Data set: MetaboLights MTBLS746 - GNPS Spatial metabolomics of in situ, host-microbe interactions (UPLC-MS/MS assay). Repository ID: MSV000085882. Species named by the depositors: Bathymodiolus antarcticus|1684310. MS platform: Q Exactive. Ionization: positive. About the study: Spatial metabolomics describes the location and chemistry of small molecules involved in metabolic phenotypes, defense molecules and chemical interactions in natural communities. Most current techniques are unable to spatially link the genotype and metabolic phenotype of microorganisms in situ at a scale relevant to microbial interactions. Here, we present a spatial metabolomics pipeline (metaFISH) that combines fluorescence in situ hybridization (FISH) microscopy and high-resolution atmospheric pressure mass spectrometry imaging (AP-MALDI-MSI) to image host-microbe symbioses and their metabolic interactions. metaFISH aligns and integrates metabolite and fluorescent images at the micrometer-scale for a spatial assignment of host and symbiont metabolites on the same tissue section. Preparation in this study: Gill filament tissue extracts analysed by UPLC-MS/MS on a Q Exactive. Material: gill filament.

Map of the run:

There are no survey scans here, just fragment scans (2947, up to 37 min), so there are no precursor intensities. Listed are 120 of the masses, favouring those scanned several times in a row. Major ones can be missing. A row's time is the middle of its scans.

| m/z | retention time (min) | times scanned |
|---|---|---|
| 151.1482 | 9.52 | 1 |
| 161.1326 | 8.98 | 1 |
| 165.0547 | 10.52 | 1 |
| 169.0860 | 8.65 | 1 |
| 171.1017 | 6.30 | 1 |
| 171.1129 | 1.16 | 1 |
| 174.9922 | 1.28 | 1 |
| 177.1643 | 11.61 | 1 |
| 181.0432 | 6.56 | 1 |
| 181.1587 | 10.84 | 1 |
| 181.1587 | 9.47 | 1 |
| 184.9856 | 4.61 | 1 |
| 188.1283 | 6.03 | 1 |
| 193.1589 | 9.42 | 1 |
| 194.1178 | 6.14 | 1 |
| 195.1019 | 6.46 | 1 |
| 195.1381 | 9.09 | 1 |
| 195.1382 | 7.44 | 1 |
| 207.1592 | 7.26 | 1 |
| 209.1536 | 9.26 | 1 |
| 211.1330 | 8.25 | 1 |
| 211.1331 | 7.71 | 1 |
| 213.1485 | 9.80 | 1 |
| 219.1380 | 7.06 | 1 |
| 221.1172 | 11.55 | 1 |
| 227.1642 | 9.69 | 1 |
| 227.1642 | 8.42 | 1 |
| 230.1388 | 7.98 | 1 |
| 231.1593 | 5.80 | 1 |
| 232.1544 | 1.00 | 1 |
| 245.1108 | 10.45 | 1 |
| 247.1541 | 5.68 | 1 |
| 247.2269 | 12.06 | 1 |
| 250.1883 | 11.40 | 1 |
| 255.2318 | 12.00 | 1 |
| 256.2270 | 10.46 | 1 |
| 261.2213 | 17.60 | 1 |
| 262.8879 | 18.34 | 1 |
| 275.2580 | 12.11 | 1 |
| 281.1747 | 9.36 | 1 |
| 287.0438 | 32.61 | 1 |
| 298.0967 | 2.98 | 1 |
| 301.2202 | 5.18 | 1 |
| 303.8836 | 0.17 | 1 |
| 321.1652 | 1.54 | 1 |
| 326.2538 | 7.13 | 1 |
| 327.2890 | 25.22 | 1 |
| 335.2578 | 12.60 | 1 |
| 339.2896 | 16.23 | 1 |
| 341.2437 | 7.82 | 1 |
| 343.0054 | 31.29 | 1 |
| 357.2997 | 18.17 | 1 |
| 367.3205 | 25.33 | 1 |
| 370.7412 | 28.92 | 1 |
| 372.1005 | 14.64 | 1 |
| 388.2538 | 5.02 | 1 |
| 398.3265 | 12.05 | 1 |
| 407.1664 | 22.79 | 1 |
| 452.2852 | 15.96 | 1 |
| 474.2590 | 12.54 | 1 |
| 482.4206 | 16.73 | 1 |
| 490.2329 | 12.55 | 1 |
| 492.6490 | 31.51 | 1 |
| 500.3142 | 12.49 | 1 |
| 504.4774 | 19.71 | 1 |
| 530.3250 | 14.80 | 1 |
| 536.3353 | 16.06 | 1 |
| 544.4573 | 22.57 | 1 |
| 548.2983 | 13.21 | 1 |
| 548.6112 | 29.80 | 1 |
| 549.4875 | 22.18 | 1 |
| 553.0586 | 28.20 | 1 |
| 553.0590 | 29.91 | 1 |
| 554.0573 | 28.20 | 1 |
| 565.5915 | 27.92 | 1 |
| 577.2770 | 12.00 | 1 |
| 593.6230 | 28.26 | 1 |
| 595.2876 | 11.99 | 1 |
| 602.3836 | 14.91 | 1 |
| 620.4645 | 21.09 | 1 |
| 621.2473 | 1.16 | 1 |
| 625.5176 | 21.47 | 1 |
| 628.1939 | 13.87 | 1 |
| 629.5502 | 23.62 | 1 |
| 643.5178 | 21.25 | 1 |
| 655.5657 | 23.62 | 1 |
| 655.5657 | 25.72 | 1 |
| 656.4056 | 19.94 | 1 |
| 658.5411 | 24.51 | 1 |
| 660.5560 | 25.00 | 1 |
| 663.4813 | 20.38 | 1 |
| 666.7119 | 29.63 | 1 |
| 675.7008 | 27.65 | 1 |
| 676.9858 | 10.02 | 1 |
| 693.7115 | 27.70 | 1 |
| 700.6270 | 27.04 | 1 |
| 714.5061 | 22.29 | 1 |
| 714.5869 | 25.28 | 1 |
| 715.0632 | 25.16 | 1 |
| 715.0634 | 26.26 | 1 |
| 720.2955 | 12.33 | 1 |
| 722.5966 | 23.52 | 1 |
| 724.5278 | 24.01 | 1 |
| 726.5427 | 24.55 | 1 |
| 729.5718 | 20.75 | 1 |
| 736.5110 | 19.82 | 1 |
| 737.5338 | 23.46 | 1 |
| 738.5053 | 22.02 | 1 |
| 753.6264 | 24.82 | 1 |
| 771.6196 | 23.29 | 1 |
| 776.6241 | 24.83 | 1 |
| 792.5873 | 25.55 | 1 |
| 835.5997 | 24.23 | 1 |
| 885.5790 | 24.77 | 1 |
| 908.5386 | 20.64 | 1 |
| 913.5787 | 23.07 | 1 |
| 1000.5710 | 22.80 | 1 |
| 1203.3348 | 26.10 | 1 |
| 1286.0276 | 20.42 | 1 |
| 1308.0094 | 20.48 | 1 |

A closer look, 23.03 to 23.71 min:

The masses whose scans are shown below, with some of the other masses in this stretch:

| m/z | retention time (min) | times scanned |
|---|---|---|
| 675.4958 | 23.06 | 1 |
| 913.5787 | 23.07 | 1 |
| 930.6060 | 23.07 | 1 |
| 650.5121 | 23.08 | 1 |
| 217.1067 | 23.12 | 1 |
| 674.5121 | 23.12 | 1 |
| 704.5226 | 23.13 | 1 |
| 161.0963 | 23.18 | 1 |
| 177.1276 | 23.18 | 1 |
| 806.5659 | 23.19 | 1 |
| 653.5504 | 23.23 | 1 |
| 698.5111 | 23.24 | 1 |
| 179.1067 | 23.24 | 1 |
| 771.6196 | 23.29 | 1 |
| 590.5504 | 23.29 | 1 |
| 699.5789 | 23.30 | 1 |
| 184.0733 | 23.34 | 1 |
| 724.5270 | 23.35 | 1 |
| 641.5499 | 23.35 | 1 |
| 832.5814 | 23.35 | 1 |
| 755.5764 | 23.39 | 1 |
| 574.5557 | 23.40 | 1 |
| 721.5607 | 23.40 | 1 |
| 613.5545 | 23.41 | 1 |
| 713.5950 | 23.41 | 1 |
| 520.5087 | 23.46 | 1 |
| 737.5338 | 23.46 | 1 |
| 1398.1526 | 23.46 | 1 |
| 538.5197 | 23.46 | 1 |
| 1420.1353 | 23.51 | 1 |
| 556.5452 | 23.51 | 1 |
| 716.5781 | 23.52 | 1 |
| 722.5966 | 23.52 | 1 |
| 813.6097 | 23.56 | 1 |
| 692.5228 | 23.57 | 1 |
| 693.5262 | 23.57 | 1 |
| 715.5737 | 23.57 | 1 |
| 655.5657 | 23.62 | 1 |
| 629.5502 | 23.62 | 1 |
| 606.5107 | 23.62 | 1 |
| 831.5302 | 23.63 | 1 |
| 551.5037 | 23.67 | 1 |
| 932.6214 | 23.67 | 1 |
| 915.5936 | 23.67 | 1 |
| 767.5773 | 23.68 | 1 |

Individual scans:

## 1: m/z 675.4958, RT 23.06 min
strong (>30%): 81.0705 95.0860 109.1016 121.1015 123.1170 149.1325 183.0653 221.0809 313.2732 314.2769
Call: Low-mass fragments fit 149.1325 C11H17+, 123.1170 C9H15+, 121.1015 C9H13+, 109.1016 C8H13+, 95.0860 C7H11+, 81.0705 C6H9+. Formula candidates: C39H67N2O7+ 0.11.

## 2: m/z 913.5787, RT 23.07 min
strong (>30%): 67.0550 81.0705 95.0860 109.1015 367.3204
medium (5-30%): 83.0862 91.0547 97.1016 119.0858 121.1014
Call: Tentatively the lipid PI 40:5 (C49H85O13P, [M+H]+). Another ion of the same compound would help confirm this.
Annotated peaks: 367.3204 C23H43O3+; 121.1014 C9H13+; 119.0858 C9H11+; 109.1015 C8H13+; 97.1016 C7H13+; 95.0860 C7H11+; 91.0547 C7H7+; 83.0862 C6H11+; 81.0705 C6H9+; 67.0550 C5H7+

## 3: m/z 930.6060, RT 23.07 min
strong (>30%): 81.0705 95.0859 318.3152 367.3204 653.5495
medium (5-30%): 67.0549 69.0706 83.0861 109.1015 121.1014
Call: Comes out with scan 2, and the two masses fit one molecule, C49H85O13P, as [M+H]+ there and [M+NH4]+ here. The ion is then C49H89NO13P+.
Annotated peaks: 653.5495 C36H78O7P+; 367.3204 C23H43O3+; 121.1014 C9H13+; 109.1015 C8H13+; 95.0859 C7H11+; 83.0861 C6H11+; 81.0705 C6H9+; 69.0706 C5H9+; 67.0549 C5H7+

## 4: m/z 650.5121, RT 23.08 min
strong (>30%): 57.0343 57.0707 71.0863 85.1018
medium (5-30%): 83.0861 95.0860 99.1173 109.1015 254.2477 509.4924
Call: Probably PE O-30:0, C35H72NO7P, as [M+H]+.
Annotated peaks: 509.4924 C33H65O3+; 254.2477 C16H32NO+; 109.1015 C8H13+; 99.1173 C7H15+; 95.0860 C7H11+; 85.1018 C6H13+; 83.0861 C6H11+; 71.0863 C5H11+; 57.0707 C4H9+; 57.0343 C3H5O+

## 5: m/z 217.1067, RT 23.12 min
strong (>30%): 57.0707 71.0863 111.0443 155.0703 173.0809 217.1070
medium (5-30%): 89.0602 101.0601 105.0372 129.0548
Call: [M+H]+ of C10H16O5; a weak lead is Lactone G (AA-DEG), O=C1CCCCC(=O)OCCOCCO1 or something close to it.
Ranked candidates for C10H16O5 [M+H]+: Lactone G (AA-DEG), O=C1CCCCC(=O)OCCOCCO1: 0.30; something else: 0.70
Annotated peaks: 217.1070 C10H17O5+ precursor; 173.0809 C8H13O4+ loss of C2H4O; 155.0703 C8H11O3+ loss of C2H6O2; 129.0548 C6H9O3+ loss of C4H8O2; 111.0443 C6H7O2+; 101.0601 C5H9O2+; 89.0602 C4H9O2+; 71.0863 C5H11+; 57.0707 C4H9+

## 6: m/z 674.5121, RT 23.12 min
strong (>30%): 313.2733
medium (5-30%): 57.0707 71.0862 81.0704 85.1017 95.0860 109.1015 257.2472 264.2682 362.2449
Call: The ion is C37H73NO7P+.

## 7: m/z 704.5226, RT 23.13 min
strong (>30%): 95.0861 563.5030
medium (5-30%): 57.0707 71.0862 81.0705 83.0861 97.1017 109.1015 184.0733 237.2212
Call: The ion is C38H75NO8P+.
Annotated peaks: 563.5030 C36H67O4+; 237.2212 C16H29O+; 184.0733 C5H15NO4P+; 109.1015 C8H13+; 97.1017 C7H13+; 95.0861 C7H11+; 83.0861 C6H11+; 81.0705 C6H9+; 71.0862 C5H11+; 57.0707 C4H9+

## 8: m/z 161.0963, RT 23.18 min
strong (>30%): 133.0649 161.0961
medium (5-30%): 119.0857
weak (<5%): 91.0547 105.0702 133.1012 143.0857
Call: The ion is C11H13O+.
Annotated peaks: 161.0961 C11H13O+ precursor; 133.1012 C10H13+ loss of CO; 133.0649 C9H9O+ loss of C2H4; 119.0857 C9H11+ loss of C2H2O; 105.0702 C8H9+ loss of C3H4O; 91.0547 C7H7+ loss of C4H6O

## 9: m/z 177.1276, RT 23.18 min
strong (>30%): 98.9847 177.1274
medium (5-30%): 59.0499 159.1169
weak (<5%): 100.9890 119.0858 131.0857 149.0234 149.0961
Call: The ion is C12H17O+.

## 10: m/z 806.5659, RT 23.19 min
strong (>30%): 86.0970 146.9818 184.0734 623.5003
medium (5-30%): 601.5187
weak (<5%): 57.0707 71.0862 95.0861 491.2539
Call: Ion C44H82NNaO8P+, likely [M+Na]+ of C44H82NO8P; structure open. Likely class: Glycerophospholipids.
Annotated peaks: 491.2539 C25H41NaO6P+; 146.9818 C2H5NaO4P+; 95.0861 C7H11+; 86.0970 C5H12N+

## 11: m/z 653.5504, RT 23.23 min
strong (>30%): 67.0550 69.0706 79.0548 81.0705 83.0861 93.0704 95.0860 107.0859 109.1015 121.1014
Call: Ion C43H73O4+, likely [M+H-H2O]+ of C43H74O5; structure open. Likely class: Glycerolipids.
Annotated peaks: 121.1014 C9H13+; 109.1015 C8H13+; 107.0859 C8H11+; 95.0860 C7H11+; 93.0704 C7H9+; 83.0861 C6H11+; 81.0705 C6H9+; 79.0548 C6H7+; 69.0706 C5H9+; 67.0550 C5H7+

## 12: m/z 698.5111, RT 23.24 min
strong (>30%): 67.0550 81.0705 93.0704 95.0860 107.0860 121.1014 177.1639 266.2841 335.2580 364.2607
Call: The ion is C39H73NO7P+. Likely class: Glycerophospholipids.
Annotated peaks: 364.2607 C22H36O4+•; 335.2580 C21H35O3+; 266.2841 C18H36N+; 177.1639 C13H21+; 121.1014 C9H13+; 107.0860 C8H11+; 95.0860 C7H11+; 93.0704 C7H9+; 81.0705 C6H9+; 67.0550 C5H7+

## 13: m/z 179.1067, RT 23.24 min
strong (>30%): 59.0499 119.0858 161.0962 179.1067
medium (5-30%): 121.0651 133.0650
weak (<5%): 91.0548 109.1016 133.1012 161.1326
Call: Ion C11H15O2+, likely [M+H]+ of C11H14O2; structure open. Likely class: Organooxygen compounds.
Ranked candidates for C11H14O2 [M+H]+: 1-[4-(2-hydroxypropan-2-yl)phenyl]ethanone, CC(=O)c1ccc(C(C)(C)O)cc1: 0.31; 1-[3-(2-hydroxypropan-2-yl)phenyl]ethanone, CC(=O)c1cccc(C(C)(C)O)c1: 0.08; something else: 0.61
Annotated peaks: 179.1067 C11H15O2+ precursor; 161.0962 C11H13O+ loss of H2O; 133.0650 C9H9O+ loss of C2H6O; 121.0651 C8H9O+ loss of C3H6O; 119.0858 C9H11+ loss of C2H4O2; 91.0548 C7H7+ loss of C4H8O2; 59.0499 C3H7O+

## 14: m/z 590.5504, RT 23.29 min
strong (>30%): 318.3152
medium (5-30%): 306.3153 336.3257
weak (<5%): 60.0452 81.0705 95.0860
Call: The ion is C38H72NO3+.

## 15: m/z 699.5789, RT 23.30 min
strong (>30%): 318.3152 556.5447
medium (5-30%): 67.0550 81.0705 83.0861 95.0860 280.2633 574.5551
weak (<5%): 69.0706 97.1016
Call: Low-mass fragments fit 95.0860 C7H11+, 83.0861 C6H11+, 81.0705 C6H9+, 67.0550 C5H7+.

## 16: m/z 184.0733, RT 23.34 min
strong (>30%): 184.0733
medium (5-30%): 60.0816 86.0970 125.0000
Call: The ion is C5H15NO4P+. Possibly formed in the source.
Annotated peaks: 184.0733 C5H15NO4P+ precursor; 125.0000 C2H6O4P+ loss of C3H9N; 86.0970 C5H12N+ loss of H3PO4; 60.0816 C3H10N+

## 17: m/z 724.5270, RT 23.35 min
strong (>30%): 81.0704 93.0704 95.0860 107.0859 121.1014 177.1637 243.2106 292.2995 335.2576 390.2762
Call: The ion is C41H75NO7P+. Likely class: Glycerophospholipids.
Annotated peaks: 390.2762 C24H38O4+•; 243.2106 C18H27+; 177.1637 C13H21+; 121.1014 C9H13+; 107.0859 C8H11+; 95.0860 C7H11+; 93.0704 C7H9+; 81.0704 C6H9+

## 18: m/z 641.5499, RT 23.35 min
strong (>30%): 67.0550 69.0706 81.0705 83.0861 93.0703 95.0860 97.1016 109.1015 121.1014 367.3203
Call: Tentative composition C42H73O4+.
Annotated peaks: 121.1014 C9H13+; 109.1015 C8H13+; 97.1016 C7H13+; 95.0860 C7H11+; 93.0703 C7H9+; 83.0861 C6H11+; 81.0705 C6H9+; 69.0706 C5H9+; 67.0550 C5H7+

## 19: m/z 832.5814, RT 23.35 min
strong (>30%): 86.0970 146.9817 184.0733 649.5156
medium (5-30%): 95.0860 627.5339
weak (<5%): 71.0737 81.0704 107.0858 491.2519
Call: Ion C46H84NNaO8P+, likely [M+Na]+ of C46H84NO8P; structure open. Likely class: Glycerophospholipids.
Annotated peaks: 627.5339 C39H72NaO4+; 146.9817 C2H5NaO4P+; 95.0860 C7H11+; 86.0970 C5H12N+; 81.0704 C6H9+

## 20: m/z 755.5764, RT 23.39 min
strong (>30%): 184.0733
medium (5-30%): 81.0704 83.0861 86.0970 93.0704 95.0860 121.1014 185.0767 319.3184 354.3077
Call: Low-mass fragments fit 121.1014 C9H13+, 95.0860 C7H11+, 93.0704 C7H9+, 86.0970 C5H12N+, 83.0861 C6H11+, 81.0704 C6H9+.

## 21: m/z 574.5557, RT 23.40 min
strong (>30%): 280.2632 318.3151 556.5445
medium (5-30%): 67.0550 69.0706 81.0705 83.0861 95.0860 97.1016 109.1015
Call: Tentative composition C38H72NO2+.

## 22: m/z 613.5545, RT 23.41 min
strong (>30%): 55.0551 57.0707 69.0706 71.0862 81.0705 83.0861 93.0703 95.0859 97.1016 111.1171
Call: Formula candidates: C41H73O3+ 0.80. If right, neutral C41H72O3, [M+H]+. Under C41H73O3+: fragment formulas: 111.1171 C8H15+, 97.1016 C7H13+, 95.0859 C7H11+, 93.0703 C7H9+, 83.0861 C6H11+, 81.0705 C6H9+, 71.0862 C5H11+, 69.0706 C5H9+, 57.0707 C4H9+, 55.0551 C4H7+.

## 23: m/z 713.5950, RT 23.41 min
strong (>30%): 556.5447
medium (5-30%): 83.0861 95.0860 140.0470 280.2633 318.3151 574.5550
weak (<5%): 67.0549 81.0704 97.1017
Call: Low-mass fragments fit 95.0860 C7H11+, 83.0861 C6H11+.

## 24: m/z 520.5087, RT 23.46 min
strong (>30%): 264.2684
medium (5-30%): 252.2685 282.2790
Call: Probably Cer 34:1;O2, C34H67NO3, as [M+H-H2O]+.
Annotated peaks: 282.2790 C18H36NO+; 264.2684 C18H34N+; 252.2685 C17H34N+

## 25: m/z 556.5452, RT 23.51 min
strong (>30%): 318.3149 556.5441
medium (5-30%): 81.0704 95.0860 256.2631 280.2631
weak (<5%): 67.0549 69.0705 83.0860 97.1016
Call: The ion is C38H70NO+.

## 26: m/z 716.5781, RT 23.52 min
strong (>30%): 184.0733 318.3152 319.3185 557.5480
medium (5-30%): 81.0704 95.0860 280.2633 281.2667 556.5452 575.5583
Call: The ion is C40H80N2O6P+. The selected precursor is its M+1 isotope peak.

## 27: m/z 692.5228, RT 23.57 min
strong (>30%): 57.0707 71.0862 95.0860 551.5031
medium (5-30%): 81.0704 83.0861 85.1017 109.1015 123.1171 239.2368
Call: Level 3: PE 32:0 | C37H74NO8P | [M+H]+.
Annotated peaks: 551.5031 C35H67O4+; 239.2368 C16H31O+; 123.1171 C9H15+; 109.1015 C8H13+; 95.0860 C7H11+; 85.1017 C6H13+; 83.0861 C6H11+; 81.0704 C6H9+; 71.0862 C5H11+; 57.0707 C4H9+

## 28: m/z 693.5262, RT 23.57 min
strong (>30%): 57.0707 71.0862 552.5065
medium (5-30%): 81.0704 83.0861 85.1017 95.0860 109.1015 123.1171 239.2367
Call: The ion is C37H75NO8P+. Likely class: Glycerophospholipids. The selected precursor is its M+1 isotope peak.

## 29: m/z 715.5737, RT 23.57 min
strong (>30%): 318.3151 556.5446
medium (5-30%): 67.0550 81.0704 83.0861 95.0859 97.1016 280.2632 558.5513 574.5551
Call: The ion is C40H80N2O6P+.

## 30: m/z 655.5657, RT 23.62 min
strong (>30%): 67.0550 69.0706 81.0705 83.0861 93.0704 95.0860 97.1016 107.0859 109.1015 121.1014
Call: Tentative composition C43H75O4+.
Annotated peaks: 121.1014 C9H13+; 109.1015 C8H13+; 107.0859 C8H11+; 97.1016 C7H13+; 95.0860 C7H11+; 93.0704 C7H9+; 83.0861 C6H11+; 81.0705 C6H9+; 69.0706 C5H9+; 67.0550 C5H7+

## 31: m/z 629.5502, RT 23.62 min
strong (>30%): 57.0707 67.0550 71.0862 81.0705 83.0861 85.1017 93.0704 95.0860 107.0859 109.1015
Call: Tentative composition C41H73O4+.
Annotated peaks: 109.1015 C8H13+; 107.0859 C8H11+; 95.0860 C7H11+; 93.0704 C7H9+; 85.1017 C6H13+; 83.0861 C6H11+; 81.0705 C6H9+; 71.0862 C5H11+; 67.0550 C5H7+; 57.0707 C4H9+

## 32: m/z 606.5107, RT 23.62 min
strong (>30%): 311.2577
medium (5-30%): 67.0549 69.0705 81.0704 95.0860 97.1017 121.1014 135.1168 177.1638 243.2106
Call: The ion is C37H68NO5+.

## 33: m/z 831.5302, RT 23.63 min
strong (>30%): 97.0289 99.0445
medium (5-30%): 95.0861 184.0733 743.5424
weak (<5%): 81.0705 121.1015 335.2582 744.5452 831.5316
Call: Low-mass fragments fit 99.0445 C5H7O2+, 97.0289 C5H5O2+, 95.0861 C7H11+.

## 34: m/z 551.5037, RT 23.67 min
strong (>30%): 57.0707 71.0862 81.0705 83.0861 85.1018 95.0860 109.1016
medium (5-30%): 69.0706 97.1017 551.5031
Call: Tentative composition C35H67O4+.
Annotated peaks: 551.5031 C35H67O4+ precursor; 109.1016 C8H13+; 97.1017 C7H13+; 95.0860 C7H11+; 85.1018 C6H13+; 83.0861 C6H11+; 81.0705 C6H9+; 71.0862 C5H11+; 69.0706 C5H9+; 57.0707 C4H9+

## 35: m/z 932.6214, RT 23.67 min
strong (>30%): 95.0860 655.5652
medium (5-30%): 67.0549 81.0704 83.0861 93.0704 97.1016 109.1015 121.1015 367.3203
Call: Level 3: PI 40:4 | C49H87O13P | [M+NH4]+.
Annotated peaks: 367.3203 C23H43O3+; 121.1015 C9H13+; 109.1015 C8H13+; 97.1016 C7H13+; 95.0860 C7H11+; 93.0704 C7H9+; 83.0861 C6H11+; 81.0704 C6H9+; 67.0549 C5H7+

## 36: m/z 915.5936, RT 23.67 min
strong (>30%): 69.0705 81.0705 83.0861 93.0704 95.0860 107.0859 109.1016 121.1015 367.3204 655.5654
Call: Comes out with scan 35, and the two masses fit one molecule, C49H87O13P, as [M+NH4]+ there and [M+H]+ here. That would make the ion C49H88O13P+.
Annotated peaks: 367.3204 C23H43O3+; 121.1015 C9H13+; 109.1016 C8H13+; 107.0859 C8H11+; 95.0860 C7H11+; 93.0704 C7H9+; 83.0861 C6H11+; 81.0705 C6H9+; 69.0705 C5H9+

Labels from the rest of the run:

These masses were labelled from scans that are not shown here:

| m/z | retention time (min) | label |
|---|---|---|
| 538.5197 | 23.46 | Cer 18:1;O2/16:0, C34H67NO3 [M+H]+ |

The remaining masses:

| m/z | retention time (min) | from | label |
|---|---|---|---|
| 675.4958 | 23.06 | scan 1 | no label |
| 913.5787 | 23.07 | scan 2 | tentatively PI 40:5, C49H85O13P [M+H]+ |
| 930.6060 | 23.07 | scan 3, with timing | probably [M+NH4]+ of the molecule that gives 913.5787 (tentatively PI 40:5) |
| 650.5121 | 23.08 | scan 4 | likely PE O-30:0, C35H72NO7P [M+H]+ |
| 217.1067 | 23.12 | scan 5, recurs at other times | tentatively Lactone G (AA-DEG) or an isomer, C10H16O5 [M+H]+, usually a lab contaminant (perhaps background, or a peak's tail) |
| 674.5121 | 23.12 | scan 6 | probably C37H73NO7P+ |
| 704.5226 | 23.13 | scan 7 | C38H75NO8P+ |
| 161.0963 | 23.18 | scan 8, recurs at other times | C11H13O+ (perhaps background, or a peak's tail) |
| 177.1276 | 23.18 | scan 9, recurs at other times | probably C12H17O+ (perhaps background, or a peak's tail) |
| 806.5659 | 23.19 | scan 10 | probably C44H82NO8P [M+Na]+ |
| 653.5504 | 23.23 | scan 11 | probably C43H74O5 [M+H-H2O]+ |
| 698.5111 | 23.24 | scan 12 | C39H73NO7P+ |
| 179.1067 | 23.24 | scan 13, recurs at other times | probably C11H14O2 [M+H]+ (perhaps background, or a peak's tail) |
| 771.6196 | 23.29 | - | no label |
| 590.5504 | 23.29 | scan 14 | probably C38H72NO3+ |
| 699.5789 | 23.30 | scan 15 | no label |
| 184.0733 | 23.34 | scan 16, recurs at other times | C5H15NO4P+ (perhaps background, or a peak's tail) |
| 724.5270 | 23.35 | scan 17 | C41H75NO7P+ |
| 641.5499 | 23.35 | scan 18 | tentatively C42H73O4+ |
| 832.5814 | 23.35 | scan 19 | probably C46H84NO8P [M+Na]+ |
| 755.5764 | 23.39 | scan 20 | no label |
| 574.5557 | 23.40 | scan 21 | tentatively C38H72NO2+ |
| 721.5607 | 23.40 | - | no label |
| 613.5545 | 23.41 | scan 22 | no label |
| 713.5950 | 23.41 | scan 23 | no label |
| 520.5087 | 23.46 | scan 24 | likely Cer 34:1;O2, C34H67NO3 [M+H-H2O]+ |
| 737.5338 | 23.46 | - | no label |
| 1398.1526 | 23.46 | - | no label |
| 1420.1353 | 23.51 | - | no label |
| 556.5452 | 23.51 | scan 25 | probably C38H70NO+ |
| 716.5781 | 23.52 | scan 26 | perhaps an isotope peak of C40H80N2O6P+ |
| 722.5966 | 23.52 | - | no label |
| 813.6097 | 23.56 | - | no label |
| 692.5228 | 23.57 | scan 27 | PE 32:0, C37H74NO8P [M+H]+ |
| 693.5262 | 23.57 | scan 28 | perhaps an isotope peak of C37H75NO8P+ |
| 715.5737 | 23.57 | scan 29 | probably C40H80N2O6P+ |
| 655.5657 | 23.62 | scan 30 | tentatively C43H75O4+ |
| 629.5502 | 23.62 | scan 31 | tentatively C41H73O4+ |
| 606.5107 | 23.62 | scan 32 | probably C37H68NO5+ |
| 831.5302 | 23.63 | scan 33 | no label |
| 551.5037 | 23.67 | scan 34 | tentatively C35H67O4+ |
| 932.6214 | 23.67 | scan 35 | PI 40:4, C49H87O13P [M+NH4]+ |
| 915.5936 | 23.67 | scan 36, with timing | probably [M+H]+ of the molecule that gives 932.6214 (PI 40:4) |
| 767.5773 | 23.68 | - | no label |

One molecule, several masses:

- At 23.07 min, 2 masses probably come from one molecule, tentatively PI 40:5 (C49H85O13P): 913.5787 [M+H]+ and 930.6060 [M+NH4]+.
- At 23.67 min, 2 masses probably come from one molecule, PI 40:4 (C49H87O13P): 932.6214 [M+NH4]+ and 915.5936 [M+H]+.